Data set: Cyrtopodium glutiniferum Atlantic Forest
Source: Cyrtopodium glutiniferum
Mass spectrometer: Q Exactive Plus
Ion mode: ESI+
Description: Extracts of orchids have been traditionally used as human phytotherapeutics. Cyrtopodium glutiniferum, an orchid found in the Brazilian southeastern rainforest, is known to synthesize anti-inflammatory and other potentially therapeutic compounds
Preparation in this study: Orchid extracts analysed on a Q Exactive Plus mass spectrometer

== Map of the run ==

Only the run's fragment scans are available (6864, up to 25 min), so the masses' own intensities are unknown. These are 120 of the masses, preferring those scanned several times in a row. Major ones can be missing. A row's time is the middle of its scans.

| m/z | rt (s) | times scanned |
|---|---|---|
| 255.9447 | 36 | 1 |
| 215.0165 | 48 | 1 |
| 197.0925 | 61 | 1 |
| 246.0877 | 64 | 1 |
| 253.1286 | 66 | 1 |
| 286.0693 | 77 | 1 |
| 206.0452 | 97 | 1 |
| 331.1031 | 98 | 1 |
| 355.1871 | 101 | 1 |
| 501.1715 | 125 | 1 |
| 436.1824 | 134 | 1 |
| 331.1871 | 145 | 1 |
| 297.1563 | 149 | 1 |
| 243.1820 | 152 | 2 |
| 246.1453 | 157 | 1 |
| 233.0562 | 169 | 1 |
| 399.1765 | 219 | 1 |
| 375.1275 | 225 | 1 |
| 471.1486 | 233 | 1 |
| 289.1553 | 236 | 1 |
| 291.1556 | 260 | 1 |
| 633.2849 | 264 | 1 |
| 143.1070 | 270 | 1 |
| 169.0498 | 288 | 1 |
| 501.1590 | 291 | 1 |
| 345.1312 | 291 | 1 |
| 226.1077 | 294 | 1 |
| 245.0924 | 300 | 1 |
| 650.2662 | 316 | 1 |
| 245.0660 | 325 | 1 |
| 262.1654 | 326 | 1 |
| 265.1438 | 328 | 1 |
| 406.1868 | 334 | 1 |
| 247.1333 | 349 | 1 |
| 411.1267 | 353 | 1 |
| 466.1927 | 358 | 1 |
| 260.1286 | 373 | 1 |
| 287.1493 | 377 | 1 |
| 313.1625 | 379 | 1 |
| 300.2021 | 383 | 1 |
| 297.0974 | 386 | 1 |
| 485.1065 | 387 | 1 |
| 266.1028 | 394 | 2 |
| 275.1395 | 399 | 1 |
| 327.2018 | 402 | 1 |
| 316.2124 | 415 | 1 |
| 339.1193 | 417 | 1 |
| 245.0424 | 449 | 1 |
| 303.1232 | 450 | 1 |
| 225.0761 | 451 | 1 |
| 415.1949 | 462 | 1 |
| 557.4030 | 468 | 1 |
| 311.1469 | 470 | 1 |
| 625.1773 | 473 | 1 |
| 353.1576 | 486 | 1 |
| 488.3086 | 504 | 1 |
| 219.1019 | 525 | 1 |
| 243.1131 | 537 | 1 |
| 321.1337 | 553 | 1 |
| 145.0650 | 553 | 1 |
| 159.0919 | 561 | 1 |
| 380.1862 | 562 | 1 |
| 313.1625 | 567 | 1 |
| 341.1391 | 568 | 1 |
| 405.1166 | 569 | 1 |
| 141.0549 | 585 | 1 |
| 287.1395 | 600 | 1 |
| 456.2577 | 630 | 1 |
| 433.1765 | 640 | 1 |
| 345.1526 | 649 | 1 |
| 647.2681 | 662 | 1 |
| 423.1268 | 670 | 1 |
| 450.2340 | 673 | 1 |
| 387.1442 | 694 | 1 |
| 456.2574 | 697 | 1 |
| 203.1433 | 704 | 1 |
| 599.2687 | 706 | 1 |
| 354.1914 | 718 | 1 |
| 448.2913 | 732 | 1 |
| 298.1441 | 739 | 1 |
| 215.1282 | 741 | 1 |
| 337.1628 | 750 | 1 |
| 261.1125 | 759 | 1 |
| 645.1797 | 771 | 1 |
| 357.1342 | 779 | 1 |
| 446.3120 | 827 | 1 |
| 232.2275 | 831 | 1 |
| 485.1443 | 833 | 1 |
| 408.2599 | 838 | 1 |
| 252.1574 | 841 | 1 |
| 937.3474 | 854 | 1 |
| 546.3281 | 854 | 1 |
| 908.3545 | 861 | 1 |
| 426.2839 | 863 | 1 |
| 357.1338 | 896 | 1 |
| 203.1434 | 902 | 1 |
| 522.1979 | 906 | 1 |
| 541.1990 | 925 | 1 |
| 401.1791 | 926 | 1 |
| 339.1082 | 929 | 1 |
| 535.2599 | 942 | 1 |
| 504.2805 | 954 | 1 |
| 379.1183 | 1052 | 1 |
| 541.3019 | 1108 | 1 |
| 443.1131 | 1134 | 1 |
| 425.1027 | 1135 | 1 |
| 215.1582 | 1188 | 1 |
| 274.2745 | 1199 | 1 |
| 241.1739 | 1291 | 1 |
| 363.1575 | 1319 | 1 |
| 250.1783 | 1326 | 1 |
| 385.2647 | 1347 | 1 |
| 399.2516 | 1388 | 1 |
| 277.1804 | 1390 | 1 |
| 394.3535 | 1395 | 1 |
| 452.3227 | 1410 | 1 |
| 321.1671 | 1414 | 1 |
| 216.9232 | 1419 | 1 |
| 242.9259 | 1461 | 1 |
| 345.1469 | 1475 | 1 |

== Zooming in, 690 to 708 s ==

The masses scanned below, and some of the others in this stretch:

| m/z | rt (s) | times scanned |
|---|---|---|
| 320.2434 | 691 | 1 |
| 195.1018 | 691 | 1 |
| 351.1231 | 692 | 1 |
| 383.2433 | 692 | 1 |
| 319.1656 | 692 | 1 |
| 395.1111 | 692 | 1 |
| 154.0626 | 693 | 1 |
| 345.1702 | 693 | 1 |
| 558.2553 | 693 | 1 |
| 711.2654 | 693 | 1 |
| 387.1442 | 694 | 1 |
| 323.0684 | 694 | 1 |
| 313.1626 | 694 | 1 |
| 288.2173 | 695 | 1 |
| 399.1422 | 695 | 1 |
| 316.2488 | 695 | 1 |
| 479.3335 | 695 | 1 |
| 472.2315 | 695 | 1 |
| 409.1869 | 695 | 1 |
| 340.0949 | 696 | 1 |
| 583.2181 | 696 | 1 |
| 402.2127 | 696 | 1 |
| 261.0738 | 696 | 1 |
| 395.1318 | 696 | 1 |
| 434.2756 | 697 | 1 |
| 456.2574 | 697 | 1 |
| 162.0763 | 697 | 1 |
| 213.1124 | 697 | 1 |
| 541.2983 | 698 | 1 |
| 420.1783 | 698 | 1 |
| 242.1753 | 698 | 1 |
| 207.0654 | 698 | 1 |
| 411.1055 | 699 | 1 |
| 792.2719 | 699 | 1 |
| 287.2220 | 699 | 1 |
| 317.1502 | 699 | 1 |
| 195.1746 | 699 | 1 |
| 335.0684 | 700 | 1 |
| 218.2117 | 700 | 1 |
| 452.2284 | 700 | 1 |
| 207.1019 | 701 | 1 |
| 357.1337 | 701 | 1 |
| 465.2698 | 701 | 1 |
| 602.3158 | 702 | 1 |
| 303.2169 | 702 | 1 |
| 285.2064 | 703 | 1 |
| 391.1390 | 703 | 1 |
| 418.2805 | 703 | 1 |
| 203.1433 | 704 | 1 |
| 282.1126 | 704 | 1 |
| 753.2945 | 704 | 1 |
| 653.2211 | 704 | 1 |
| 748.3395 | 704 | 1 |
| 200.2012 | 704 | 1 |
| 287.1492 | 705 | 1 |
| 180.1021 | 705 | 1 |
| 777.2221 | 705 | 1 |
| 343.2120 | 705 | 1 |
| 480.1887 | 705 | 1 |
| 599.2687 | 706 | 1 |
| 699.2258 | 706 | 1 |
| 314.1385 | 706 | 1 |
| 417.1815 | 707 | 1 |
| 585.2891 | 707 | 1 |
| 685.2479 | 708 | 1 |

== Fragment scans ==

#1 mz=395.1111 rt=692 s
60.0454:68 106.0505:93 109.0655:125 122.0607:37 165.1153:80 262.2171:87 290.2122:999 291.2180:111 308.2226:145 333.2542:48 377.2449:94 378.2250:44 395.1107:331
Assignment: Ion formula C17H24KO8+; adduct and structure open. Another ion of the same compound would help confirm this.

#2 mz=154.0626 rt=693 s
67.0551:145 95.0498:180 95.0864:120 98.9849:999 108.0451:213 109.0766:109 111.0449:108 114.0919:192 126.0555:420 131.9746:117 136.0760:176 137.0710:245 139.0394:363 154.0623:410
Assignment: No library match. No formula scored well. Low-mass fragments fit 139.0394 C7H7O3+, 126.0555 C6H8NO2+, 111.0449 C6H7O2+, 108.0451 C6H6NO+, 95.0498 C6H7O+.

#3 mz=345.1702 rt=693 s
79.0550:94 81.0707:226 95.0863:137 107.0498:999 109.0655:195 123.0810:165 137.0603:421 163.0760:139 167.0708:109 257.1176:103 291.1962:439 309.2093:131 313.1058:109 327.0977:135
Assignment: C20H25O5+; most likely C20H24O5 as [M+H]+. No structure assigned.
Peaks:
  257.1176 = C16H17O3+ loss of C4H8O2
  167.0708 = C9H11O3+
  163.0760 = C10H11O2+
  137.0603 = C8H9O2+
  123.0810 = C8H11O+
  109.0655 = C7H9O+
  107.0498 = C7H7O+
  95.0863 = C7H11+
  81.0707 = C6H9+
  79.0550 = C6H7+

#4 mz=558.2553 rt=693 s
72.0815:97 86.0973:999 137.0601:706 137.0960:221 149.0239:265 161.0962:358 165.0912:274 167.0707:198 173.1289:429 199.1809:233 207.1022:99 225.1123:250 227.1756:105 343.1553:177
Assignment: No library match. No formula scored well. Low-mass fragments fit 173.1289 C8H17N2O2+, 86.0973 C5H12N+, 72.0815 C4H10N+.

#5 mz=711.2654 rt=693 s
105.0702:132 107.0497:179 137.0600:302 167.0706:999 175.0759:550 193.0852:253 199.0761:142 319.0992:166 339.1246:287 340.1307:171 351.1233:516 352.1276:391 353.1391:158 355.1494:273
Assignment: Tentative composition C37H43O14+.
Peaks:
  355.1494 = C28H19+
  339.1246 = C20H19O5+
  199.0761 = C13H11O2+
  175.0759 = C11H11O2+
  167.0706 = C9H11O3+
  137.0600 = C8H9O2+
  107.0497 = C7H7O+
  105.0702 = C8H9+

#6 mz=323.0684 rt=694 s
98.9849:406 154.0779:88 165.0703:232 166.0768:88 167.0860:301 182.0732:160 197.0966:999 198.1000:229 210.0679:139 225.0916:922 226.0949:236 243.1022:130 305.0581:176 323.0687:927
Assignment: Tentative composition C15H16O6P+.
Peaks:
  323.0687 = C15H16O6P+ (precursor)
  305.0581 = C15H14O5P+ loss of H2O
  243.1022 = C15H15O3+ loss of HPO3
  225.0916 = C15H13O2+ loss of H3PO4
  210.0679 = C14H10O2+•
  197.0966 = C14H13O+
  182.0732 = C13H10O+•
  167.0860 = C13H11+
  165.0703 = C13H9+
  98.9849 = H4O4P+

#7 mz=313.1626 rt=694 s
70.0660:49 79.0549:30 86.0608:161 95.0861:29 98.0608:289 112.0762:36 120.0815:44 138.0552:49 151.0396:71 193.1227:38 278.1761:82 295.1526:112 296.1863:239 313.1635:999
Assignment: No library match. No formula scored well. Mass differences fit H2O to 295.1526. Low-mass fragments fit 138.0552 C7H8NO2+, 120.0815 C8H10N+, 112.0762 C6H10NO+, 98.0608 C5H8NO+, 95.0861 C7H11+, 86.0608 C4H8NO+, 79.0549 C6H7+.

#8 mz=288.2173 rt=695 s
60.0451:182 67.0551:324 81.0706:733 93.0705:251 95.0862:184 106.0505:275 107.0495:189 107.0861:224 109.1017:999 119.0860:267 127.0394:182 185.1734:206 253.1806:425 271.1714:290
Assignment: Tentative composition C15H30NO4+.
Peaks:
  253.1806 = C15H25O3+ loss of H2O + NH3
  127.0394 = C6H7O3+
  119.0860 = C9H11+
  109.1017 = C8H13+
  107.0861 = C8H11+
  107.0495 = C7H7O+
  95.0862 = C7H11+
  93.0705 = C7H9+
  81.0706 = C6H9+
  67.0551 = C5H7+

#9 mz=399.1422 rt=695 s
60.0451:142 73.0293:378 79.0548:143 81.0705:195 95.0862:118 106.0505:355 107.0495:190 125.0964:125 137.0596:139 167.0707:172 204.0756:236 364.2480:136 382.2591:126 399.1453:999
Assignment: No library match. No formula scored well. Low-mass fragments fit 125.0964 C8H13O+, 107.0495 C7H7O+, 106.0505 C3H8NO3+, 95.0862 C7H11+, 81.0705 C6H9+, 79.0548 C6H7+, 73.0293 C3H5O2+, 60.0451 C2H6NO+.

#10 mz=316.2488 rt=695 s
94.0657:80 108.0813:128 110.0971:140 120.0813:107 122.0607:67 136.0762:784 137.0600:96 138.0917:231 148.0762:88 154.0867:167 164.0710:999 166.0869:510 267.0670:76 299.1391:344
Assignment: Tentative composition C17H34NO4+. This spectrum alone may not be enough to confirm it.
Peaks:
  166.0869 = C9H12NO2+
  154.0867 = C8H12NO2+
  137.0600 = C8H9O2+

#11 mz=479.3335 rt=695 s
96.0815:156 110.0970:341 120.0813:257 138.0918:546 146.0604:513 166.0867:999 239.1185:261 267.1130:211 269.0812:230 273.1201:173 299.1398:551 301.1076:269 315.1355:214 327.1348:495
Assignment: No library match. No formula scored well. Low-mass fragments fit 146.0604 C9H8NO+, 138.0918 C8H12NO+, 120.0813 C8H10N+, 110.0970 C7H12N+, 96.0815 C6H10N+.

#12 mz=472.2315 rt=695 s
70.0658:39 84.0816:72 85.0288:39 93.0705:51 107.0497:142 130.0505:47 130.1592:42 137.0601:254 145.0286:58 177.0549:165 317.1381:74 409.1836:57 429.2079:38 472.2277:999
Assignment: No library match. No formula scored well. Low-mass fragments fit 130.0505 C5H8NO3+, 107.0497 C7H7O+, 93.0705 C7H9+, 85.0288 C4H5O2+, 84.0816 C5H10N+, 70.0658 C4H8N+.

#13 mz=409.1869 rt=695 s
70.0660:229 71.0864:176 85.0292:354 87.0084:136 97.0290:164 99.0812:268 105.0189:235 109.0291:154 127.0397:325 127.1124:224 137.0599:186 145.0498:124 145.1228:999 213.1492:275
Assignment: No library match. No formula scored well. Low-mass fragments fit 145.1228 C8H17O2+, 127.1124 C8H15O+, 127.0397 C6H7O3+, 109.0291 C6H5O2+, 105.0189 C3H5O4+, 99.0812 C6H11O+, 97.0290 C5H5O2+, 87.0084 C3H3O3+, 85.0292 C4H5O2+.

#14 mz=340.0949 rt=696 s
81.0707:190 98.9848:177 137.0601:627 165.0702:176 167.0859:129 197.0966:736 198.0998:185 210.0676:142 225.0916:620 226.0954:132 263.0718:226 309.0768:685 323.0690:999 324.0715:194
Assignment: Tentative composition C15H19NO6P+. Another ion of the same compound would help confirm this.
Peaks:
  323.0690 = C15H16O6P+ loss of NH3
  309.0768 = C14H16NO5P+•
  263.0718 = C13H14NO3P+•
  197.0966 = C14H13O+
  167.0859 = C13H11+
  165.0702 = C13H9+
  137.0601 = C8H9O2+
  98.9848 = H4O4P+
  81.0707 = C6H9+

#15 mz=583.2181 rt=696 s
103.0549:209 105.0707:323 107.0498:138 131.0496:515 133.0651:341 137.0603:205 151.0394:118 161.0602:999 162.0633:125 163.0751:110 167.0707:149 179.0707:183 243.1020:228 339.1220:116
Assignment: Ion formula C31H35O11+; adduct and structure open.
Peaks:
  243.1020 = C15H15O3+
  179.0707 = C10H11O3+
  167.0707 = C9H11O3+
  161.0602 = C10H9O2+
  151.0394 = C8H7O3+
  137.0603 = C8H9O2+
  133.0651 = C9H9O+
  131.0496 = C9H7O+
  107.0498 = C7H7O+
  105.0707 = C8H9+
  103.0549 = C8H7+

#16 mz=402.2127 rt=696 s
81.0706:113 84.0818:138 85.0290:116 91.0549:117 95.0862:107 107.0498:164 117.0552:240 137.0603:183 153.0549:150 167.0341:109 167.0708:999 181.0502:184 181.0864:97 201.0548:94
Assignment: C19H32NO8+; most likely C19H28O8 as [M+NH4]+. No structure assigned.
Peaks:
  201.0548 = C12H9O3+
  181.0864 = C10H13O3+
  181.0502 = C9H9O4+
  167.0708 = C9H11O3+
  167.0341 = C8H7O4+
  153.0549 = C8H9O3+
  137.0603 = C8H9O2+
  117.0552 = C5H9O3+
  107.0498 = C7H7O+
  95.0862 = C7H11+
  91.0549 = C7H7+
  85.0290 = C4H5O2+
  81.0706 = C6H9+

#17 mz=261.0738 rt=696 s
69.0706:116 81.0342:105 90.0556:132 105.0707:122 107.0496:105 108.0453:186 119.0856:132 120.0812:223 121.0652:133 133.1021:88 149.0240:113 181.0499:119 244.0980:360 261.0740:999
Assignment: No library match. No formula scored well. Low-mass fragments fit 133.1021 C10H13+, 121.0652 C8H9O+, 108.0453 C6H6NO+, 107.0496 C7H7O+, 105.0707 C8H9+, 90.0556 C3H8NO2+, 81.0342 C5H5O+, 69.0706 C5H9+.

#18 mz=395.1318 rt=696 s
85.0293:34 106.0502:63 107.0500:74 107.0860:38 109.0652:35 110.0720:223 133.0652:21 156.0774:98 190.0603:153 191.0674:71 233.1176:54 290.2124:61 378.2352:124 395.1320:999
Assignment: Tentative composition C17H24NaO9+. Another ion of the same compound would help confirm this.

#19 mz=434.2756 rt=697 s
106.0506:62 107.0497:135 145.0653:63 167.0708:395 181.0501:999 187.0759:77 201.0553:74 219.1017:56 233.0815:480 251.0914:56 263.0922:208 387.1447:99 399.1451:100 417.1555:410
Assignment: Tentative composition C21H40NO8+.
Peaks:
  233.0815 = C13H13O4+
  219.1017 = C13H15O3+
  201.0553 = C12H9O3+
  187.0759 = C12H11O2+
  181.0501 = C9H9O4+
  167.0708 = C9H11O3+
  145.0653 = C10H9O+
  107.0497 = C7H7O+
  106.0506 = C3H8NO3+

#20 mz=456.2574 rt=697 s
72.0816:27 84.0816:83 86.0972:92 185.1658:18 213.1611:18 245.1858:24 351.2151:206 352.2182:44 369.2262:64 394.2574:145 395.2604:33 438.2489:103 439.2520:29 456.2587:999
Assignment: C21H39NNaO8+; most likely C21H39NO8 as [M+Na]+. No structure assigned.
Peaks:
  456.2587 = C21H39NNaO8+ (precursor)
  438.2489 = C21H37NNaO7+ loss of H2O
  394.2574 = C20H37NNaO5+ loss of CH2O3
  369.2262 = C18H34NaO6+ loss of C3H5NO2
  351.2151 = C18H32NaO5+
  86.0972 = C5H12N+
  84.0816 = C5H10N+
  72.0816 = C4H10N+

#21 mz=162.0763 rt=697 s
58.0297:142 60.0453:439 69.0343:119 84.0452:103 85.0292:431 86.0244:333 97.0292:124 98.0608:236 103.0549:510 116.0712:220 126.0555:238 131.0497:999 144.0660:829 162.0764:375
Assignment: Ion formula C6H12NO4+; adduct and structure open.
Peaks:
  162.0764 = C6H12NO4+ (precursor)
  144.0660 = C6H10NO3+ loss of H2O
  126.0555 = C6H8NO2+ loss of 2 H2O
  116.0712 = C5H10NO2+ loss of CH2O2
  98.0608 = C5H8NO+ loss of CH2O2 + H2O
  97.0292 = C5H5O2+
  86.0244 = C3H4NO2+ loss of C3H8O2
  85.0292 = C4H5O2+ loss of C2H7NO2
  84.0452 = C4H6NO+ loss of C2H6O3
  69.0343 = C4H5O+ loss of C2H7NO3
  60.0453 = C2H6NO+
  58.0297 = C2H4NO+
Chance of each structure:
  2-amino-3,4,5,6-tetrahydroxyhexanal, NC(C=O)C(O)C(O)C(O)CO as [M+H-H2O]+ (0.11)
  Glucosamine, NC1C(O)OC(CO)C(O)C1O as [M+H-H2O]+ (0.05)
  3-amino-2,3-dideoxy-scyllo-inosose, NC1CC(=O)C(O)C(O)C1O as [M+H]+ (0.03)
  not listed (0.81)

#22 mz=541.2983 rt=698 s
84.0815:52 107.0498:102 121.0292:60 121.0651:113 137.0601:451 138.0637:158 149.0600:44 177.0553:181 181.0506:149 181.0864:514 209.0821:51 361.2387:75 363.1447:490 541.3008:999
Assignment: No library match. No formula scored well. Low-mass fragments fit 121.0651 C8H9O+, 107.0498 C7H7O+, 84.0815 C5H10N+.

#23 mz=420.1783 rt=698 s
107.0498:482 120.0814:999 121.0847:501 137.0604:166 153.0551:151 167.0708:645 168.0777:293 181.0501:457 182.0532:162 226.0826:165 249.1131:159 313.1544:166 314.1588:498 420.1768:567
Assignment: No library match. No formula scored well. Low-mass fragments fit 168.0777 C7H10N3O2+, 153.0551 C8H9O3+, 137.0604 C8H9O2+, 120.0814 C8H10N+, 107.0498 C7H7O+.

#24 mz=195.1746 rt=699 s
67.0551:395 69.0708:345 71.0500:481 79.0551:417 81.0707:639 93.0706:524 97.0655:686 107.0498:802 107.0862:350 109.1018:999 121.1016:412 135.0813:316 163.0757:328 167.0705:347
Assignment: Ion formula C13H23O+; adduct and structure open.
Peaks:
  121.1016 = C9H13+ loss of C4H10O
  109.1018 = C8H13+ loss of C5H10O
  107.0862 = C8H11+ loss of C5H12O
  97.0655 = C6H9O+ loss of C7H14
  93.0706 = C7H9+
  81.0707 = C6H9+
  79.0551 = C6H7+
  71.0500 = C4H7O+
  69.0708 = C5H9+
  67.0551 = C5H7+

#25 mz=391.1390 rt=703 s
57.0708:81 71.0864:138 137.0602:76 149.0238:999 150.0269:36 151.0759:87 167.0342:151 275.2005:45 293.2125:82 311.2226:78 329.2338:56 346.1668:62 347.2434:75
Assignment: Ion formula C20H23O8+; adduct and structure open. This scan alone may not settle the call.
Peaks:
  167.0342 = C8H7O4+
  151.0759 = C9H11O2+
  149.0238 = C8H5O3+
  137.0602 = C8H9O2+
  71.0864 = C5H11+
  57.0708 = C4H9+

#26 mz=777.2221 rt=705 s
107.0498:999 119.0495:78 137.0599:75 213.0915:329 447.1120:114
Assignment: Tentative composition C34H42NaO19+. This scan alone may not settle the call.
Peaks:
  447.1120 = C16H24NaO13+
  213.0915 = C14H13O2+
  137.0599 = C8H9O2+
  119.0495 = C8H7O+
  107.0498 = C7H7O+

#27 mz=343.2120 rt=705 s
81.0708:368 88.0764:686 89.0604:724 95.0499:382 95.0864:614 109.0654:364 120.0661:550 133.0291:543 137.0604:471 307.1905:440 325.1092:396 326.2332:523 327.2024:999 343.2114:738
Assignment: C18H31O6+; most likely C18H30O6 as [M+H]+. No structure assigned.
Peaks:
  343.2114 = C18H31O6+ (precursor)
  137.0604 = C8H9O2+
  133.0291 = C8H5O2+
  109.0654 = C7H9O+
  95.0864 = C7H11+
  95.0499 = C6H7O+
  89.0604 = C4H9O2+
  81.0708 = C6H9+

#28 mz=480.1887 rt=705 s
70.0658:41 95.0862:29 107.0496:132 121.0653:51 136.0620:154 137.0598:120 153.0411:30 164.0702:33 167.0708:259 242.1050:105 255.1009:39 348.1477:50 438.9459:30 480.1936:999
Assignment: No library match. No formula scored well. Mass differences fit C5H8O4 to 348.1477. Low-mass fragments fit 136.0620 C5H6N5+, 121.0653 C8H9O+, 107.0496 C7H7O+, 95.0862 C7H11+, 70.0658 C4H8N+.

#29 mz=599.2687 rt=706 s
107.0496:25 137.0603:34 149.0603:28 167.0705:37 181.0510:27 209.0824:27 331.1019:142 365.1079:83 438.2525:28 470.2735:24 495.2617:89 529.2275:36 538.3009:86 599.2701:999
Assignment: Tentative composition C27H44NaO13+.
Peaks:
  599.2701 = C27H44NaO13+ (precursor)
  529.2275 = C23H38NaO12+ loss of C4H6O
  495.2617 = C26H39O9+
  365.1079 = C12H22NaO11+
  331.1019 = C12H20NaO9+
  209.0824 = C11H13O4+
  181.0510 = C9H9O4+
  167.0705 = C9H11O3+
  149.0603 = C9H9O2+
  137.0603 = C8H9O2+
  107.0496 = C7H7O+

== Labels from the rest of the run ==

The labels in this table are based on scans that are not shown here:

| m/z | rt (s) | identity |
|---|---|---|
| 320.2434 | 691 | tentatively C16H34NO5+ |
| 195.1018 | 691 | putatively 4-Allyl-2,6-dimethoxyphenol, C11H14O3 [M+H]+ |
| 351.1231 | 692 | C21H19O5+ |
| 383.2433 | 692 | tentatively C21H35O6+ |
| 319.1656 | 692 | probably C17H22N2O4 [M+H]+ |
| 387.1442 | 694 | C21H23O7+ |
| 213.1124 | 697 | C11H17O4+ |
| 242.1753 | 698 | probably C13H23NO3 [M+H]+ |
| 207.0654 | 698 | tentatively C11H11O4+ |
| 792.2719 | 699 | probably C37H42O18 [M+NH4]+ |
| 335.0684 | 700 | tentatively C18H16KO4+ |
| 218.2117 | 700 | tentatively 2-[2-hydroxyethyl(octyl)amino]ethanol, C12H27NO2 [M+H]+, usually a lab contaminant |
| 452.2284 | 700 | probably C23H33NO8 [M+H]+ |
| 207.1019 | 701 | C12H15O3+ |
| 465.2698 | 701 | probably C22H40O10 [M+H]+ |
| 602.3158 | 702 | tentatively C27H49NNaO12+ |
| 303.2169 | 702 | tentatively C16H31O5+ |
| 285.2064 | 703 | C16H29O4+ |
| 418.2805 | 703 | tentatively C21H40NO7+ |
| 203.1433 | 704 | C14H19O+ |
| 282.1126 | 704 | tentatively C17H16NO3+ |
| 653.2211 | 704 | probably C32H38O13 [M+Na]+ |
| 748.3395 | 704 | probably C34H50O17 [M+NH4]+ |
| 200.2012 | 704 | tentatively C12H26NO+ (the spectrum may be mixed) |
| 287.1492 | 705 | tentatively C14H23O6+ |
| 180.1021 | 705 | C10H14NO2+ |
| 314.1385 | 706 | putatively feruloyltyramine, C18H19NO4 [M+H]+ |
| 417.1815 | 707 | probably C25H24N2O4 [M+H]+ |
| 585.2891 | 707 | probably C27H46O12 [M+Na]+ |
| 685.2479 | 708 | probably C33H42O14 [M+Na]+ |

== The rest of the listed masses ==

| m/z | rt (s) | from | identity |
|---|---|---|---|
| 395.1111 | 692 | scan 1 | probably C17H24KO8+ |
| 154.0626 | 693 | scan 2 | no label |
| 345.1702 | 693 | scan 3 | probably C20H24O5 [M+H]+ |
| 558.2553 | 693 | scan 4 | no label |
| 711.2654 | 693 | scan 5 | tentatively C37H43O14+ |
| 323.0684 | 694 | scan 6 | tentatively C15H16O6P+ |
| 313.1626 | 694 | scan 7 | no label |
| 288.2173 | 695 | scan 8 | tentatively C15H30NO4+ |
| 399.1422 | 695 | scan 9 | no label |
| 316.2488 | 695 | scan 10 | tentatively C17H34NO4+ |
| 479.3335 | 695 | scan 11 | no label |
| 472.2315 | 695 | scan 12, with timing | probably [M+K]+ of the molecule that gives 456.2574 (C21H39NO8) |
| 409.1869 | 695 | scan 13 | no label |
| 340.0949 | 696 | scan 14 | tentatively C15H19NO6P+ |
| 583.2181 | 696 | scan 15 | C31H35O11+ |
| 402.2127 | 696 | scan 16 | probably C19H28O8 [M+NH4]+ |
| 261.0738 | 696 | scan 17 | no label |
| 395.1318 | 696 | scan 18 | tentatively C17H24NaO9+ |
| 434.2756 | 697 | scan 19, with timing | probably [M+H]+ of the molecule that gives 456.2574 (C21H39NO8) |
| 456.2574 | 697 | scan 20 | probably C21H39NO8 [M+Na]+ |
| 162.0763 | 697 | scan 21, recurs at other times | C6H12NO4+ (perhaps background, or a peak's tail) |
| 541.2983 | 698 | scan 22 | no label |
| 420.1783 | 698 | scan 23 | no label |
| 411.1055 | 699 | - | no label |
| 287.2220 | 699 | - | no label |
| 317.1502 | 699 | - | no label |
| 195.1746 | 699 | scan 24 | C13H23O+ |
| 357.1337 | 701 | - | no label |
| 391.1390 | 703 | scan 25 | probably C20H23O8+ |
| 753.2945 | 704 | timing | probably [M+Na]+ of the molecule that gives 748.3395 (C34H50O17) |
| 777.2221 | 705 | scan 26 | tentatively C34H42NaO19+ |
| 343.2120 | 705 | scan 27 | probably C18H30O6 [M+H]+ |
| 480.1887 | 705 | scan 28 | no label |
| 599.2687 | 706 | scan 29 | tentatively C27H44NaO13+ |
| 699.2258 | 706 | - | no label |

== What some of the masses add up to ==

- At 697 s, 3 masses probably come from one molecule, C21H39NO8: 456.2574 [M+Na]+, 434.2756 [M+H]+ and 472.2315 [M+K]+.
- At 704 s, 2 masses probably come from one molecule, C34H50O17: 748.3395 [M+NH4]+ and 753.2945 [M+Na]+.